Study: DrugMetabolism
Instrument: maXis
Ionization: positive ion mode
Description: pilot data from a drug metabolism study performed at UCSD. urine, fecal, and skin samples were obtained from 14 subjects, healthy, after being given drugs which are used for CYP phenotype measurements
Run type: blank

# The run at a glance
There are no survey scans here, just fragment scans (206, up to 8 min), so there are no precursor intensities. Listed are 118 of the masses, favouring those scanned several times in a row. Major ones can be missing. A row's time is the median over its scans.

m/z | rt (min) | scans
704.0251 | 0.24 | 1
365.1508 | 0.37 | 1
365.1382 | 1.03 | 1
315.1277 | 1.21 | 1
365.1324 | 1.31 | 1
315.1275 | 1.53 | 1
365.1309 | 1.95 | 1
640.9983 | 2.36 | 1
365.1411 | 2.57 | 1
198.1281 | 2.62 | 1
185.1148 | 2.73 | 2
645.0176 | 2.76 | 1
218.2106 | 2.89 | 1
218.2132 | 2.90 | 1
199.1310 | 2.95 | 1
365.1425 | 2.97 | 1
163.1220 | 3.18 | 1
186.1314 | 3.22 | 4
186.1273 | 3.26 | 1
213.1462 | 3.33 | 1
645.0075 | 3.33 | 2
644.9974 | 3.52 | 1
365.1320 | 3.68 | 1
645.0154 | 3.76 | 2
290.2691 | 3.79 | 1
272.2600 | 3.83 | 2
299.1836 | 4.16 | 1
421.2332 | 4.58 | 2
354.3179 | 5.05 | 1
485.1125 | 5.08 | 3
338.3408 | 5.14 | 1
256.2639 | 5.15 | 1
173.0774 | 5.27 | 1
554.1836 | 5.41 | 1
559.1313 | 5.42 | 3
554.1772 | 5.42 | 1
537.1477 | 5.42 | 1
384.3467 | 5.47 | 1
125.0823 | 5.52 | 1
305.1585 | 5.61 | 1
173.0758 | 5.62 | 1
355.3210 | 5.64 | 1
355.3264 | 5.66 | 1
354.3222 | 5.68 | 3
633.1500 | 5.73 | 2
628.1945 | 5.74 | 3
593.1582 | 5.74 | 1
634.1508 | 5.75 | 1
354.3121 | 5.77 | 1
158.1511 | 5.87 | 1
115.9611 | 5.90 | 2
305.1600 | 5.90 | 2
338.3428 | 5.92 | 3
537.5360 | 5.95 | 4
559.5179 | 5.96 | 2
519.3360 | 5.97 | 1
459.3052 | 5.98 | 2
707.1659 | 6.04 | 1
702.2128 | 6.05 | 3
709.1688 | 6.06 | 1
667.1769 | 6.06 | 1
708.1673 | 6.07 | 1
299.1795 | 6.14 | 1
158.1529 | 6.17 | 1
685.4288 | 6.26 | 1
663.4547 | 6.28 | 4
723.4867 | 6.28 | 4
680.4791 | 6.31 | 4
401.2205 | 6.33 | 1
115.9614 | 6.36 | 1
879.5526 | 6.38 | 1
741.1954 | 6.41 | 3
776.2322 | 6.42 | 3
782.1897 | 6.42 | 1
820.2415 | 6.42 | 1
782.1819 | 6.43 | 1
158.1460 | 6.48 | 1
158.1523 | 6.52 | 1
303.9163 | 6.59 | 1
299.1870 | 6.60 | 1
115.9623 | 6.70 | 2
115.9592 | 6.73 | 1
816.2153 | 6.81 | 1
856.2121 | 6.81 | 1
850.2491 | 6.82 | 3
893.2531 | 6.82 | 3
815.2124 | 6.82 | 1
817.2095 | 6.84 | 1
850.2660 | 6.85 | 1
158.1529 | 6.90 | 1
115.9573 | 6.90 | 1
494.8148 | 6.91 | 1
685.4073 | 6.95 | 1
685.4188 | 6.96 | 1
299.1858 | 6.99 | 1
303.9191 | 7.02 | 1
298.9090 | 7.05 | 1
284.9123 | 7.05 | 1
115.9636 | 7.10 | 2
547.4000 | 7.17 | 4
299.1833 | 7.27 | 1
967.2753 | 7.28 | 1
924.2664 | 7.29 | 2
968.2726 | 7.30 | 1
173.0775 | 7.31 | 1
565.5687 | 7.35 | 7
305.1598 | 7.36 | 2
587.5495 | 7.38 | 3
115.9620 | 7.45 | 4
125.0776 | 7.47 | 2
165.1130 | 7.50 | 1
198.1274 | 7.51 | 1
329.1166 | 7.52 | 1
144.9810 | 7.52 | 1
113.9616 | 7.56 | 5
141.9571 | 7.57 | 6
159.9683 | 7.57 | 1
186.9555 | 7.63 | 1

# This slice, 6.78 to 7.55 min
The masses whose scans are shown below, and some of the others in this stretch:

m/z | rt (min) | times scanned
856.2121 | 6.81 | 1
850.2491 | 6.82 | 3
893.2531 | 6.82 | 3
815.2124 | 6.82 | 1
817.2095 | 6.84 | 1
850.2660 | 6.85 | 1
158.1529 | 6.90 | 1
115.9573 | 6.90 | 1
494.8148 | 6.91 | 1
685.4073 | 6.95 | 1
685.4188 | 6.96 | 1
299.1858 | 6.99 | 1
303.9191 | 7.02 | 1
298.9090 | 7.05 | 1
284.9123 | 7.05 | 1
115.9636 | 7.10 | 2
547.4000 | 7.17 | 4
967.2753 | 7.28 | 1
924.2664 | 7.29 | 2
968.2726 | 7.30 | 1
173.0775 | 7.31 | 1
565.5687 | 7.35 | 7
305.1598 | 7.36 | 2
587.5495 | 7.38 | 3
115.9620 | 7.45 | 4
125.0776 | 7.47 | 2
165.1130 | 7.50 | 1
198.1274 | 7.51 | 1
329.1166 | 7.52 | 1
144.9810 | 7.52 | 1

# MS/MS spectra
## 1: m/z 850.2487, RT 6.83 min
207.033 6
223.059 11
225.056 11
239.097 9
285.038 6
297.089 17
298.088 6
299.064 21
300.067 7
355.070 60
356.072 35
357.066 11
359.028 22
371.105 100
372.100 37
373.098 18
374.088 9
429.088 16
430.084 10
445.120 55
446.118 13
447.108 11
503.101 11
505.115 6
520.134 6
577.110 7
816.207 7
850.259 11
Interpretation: Likely siloxane background ion. A better scan would help confirm this. Confidence 0.92.

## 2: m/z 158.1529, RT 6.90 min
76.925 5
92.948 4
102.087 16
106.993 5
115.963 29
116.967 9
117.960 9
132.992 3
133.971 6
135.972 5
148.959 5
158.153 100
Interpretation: Likely inorganic or metal-containing ion. Confidence 0.80.

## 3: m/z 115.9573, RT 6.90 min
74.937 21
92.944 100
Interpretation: Likely inorganic or metal-containing ion. Confidence 0.80.

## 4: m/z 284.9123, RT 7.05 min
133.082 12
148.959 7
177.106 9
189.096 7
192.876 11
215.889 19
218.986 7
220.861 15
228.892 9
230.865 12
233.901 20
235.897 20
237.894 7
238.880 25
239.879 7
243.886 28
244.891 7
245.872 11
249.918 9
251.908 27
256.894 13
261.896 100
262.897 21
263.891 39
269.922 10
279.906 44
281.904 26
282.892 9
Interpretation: Likely inorganic or metal-containing ion. Confidence 0.80.

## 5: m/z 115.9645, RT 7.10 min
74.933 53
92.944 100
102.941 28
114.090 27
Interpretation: Likely inorganic or metal-containing ion. A better scan would help confirm this. Confidence 0.75.

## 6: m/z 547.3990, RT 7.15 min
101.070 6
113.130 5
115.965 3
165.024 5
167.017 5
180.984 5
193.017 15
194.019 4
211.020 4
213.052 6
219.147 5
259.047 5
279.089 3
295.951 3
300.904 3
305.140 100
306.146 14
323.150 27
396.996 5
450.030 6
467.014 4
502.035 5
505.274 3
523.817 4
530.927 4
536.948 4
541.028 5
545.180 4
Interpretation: Tentatively Tris(2-ethylhexyl)trimellitate, CCCCC(CC)COC(=O)c1ccc(C(=O)OCC(CC)CCCC)c(C(=O)OCC(CC)CCCC)c1 or a related isomer (C33H54O6, [M+H]+). Confidence 0.56.
Peak assignments:
- 213.052 C13H9O3+
- 305.140 C17H21O5+
- 323.150 C17H23O6+
Ranked candidates for C33H54O6 [M+H]+:
- Tris(2-ethylhexyl)trimellitate, CCCCC(CC)COC(=O)c1ccc(C(=O)OCC(CC)CCCC)c(C(=O)OCC(CC)CCCC)c1, p=0.34
- trioctyl benzene-1,2,4-tricarboxylate, CCCCCCCCOC(=O)c1ccc(C(=O)OCCCCCCCC)c(C(=O)OCCCCCCCC)c1, p=0.23
- trioctan-2-yl benzene-1,2,4-tricarboxylate, CCCCCCC(C)OC(=O)c1ccc(C(=O)OC(C)CCCCCC)c(C(=O)OC(C)CCCCCC)c1, p=0.04
- CCCCCC(C)COC(=O)c1ccc(C(=O)OCCC(C)CCCC)c(C(=O)OCCCCC(C)CC)c1, p=0.03
- not listed, p=0.36

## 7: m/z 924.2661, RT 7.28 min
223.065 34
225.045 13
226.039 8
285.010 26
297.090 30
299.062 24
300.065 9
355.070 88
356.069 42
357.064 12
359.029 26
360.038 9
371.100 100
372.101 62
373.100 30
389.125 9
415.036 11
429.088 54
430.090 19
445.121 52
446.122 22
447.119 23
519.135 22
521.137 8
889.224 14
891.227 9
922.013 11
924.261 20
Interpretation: Likely siloxane background ion. Confidence 0.95.

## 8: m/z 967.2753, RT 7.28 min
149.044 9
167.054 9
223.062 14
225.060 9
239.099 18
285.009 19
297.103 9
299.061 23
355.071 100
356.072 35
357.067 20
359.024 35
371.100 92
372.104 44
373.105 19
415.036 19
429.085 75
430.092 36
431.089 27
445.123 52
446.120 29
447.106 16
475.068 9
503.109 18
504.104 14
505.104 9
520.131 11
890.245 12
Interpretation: Likely siloxane background ion. A better scan would help confirm this. Confidence 0.93.

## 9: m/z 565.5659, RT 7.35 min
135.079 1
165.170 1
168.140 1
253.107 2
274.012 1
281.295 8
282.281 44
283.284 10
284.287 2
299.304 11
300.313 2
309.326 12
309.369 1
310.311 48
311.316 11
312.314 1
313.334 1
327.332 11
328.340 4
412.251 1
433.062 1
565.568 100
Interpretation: [M+H]+ of C36H72N2O2; probably N-[2-(hexadecanoylamino)ethyl]octadecanamide, CCCCCCCCCCCCCCCCCC(=O)NCCNC(=O)CCCCCCCCCCCCCCC or a near isomer. Confidence 0.72.
Peak assignments:
- 281.295 C18H37N2+
- 299.304 C18H39N2O+
- 309.326 C20H41N2+
- 310.311 C20H40NO+
- 327.332 C20H43N2O+
- 565.568 C36H73N2O2+ precursor

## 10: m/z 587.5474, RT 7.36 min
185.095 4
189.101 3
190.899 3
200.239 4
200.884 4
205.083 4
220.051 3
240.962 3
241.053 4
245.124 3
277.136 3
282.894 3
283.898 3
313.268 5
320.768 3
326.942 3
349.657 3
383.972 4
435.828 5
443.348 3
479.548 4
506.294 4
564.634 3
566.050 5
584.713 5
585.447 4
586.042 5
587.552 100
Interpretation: Appears at about the same time as scan 9, and the two masses fit one molecule, C36H72N2O2, as [M+H]+ there and [M+Na]+ here. The ion is then C36H72N2NaO2+.

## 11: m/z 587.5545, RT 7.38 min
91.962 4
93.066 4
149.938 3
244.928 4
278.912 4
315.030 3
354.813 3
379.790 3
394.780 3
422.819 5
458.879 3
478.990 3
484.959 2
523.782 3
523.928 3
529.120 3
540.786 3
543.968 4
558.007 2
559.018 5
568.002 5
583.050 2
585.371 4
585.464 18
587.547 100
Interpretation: Elutes with scan 9, and together they fit one molecule, C36H72N2O2, as [M+H]+ there and [M+Na]+ here. The ion is then C36H72N2NaO2+.

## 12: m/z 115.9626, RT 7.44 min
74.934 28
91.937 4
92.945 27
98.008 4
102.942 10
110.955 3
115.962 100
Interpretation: Likely inorganic or metal-containing ion. A better scan would help confirm this. Confidence 0.73.

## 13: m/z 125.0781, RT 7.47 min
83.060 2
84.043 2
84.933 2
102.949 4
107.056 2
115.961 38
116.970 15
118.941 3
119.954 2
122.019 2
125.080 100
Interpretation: Likely inorganic or metal-containing ion. Confidence 0.80.

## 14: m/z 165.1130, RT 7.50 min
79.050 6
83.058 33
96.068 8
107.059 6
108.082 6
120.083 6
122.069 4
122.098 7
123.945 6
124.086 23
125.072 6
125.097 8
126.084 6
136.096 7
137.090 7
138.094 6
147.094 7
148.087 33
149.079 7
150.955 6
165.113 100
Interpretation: Ion formula C8H13N4+; adduct and structure open. A better scan would help confirm this.

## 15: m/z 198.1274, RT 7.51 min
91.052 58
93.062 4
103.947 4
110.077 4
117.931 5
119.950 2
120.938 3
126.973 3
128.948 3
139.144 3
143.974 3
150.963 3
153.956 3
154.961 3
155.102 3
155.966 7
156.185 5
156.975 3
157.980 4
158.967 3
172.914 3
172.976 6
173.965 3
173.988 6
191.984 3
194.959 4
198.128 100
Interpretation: Tentative composition C14H16N+. Confidence 0.66.
Peak assignments:
- 91.052 C7H7+ (loss of C7H9N)
- 198.128 C14H16N+ precursor

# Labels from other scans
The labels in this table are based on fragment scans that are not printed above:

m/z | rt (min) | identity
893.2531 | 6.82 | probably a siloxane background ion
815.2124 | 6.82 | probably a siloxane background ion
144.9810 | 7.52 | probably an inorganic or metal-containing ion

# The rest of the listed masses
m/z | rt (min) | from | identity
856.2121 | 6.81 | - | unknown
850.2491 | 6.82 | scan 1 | probably a siloxane background ion
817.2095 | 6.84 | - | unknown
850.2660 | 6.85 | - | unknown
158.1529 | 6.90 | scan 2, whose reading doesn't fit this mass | unknown
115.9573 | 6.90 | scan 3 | probably an inorganic or metal-containing ion
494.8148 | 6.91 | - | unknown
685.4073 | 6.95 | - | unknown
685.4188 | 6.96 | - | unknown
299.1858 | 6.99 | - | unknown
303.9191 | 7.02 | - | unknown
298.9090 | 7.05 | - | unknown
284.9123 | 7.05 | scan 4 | probably an inorganic or metal-containing ion
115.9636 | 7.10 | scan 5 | probably an inorganic or metal-containing ion
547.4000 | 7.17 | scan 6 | tentatively Tris(2-ethylhexyl)trimellitate or an isomer, C33H54O6 [M+H]+, usually a lab contaminant
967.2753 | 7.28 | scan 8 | probably a siloxane background ion
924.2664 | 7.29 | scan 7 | probably a siloxane background ion
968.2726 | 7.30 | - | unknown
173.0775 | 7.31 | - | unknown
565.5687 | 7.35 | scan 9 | likely N-[2-(hexadecanoylamino)ethyl]octadecanamide or an isomer, C36H72N2O2 [M+H]+, usually a lab contaminant
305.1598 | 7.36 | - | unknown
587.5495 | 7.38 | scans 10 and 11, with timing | probably [M+Na]+ of the molecule that gives 565.5687 (likely N-[2-(hexadecanoylamino)ethyl]octadecanamide or an isomer), usually a lab contaminant
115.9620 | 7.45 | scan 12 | probably an inorganic or metal-containing ion
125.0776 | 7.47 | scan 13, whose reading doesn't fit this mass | unknown
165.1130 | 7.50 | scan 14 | probably C8H13N4+
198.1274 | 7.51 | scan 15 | tentatively C14H16N+
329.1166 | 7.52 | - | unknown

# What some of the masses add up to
- At 7.35 min, 2 masses probably come from one molecule, likely N-[2-(hexadecanoylamino)ethyl]octadecanamide or an isomer (C36H72N2O2), usually a lab contaminant: 565.5687 [M+H]+ and 587.5495 [M+Na]+.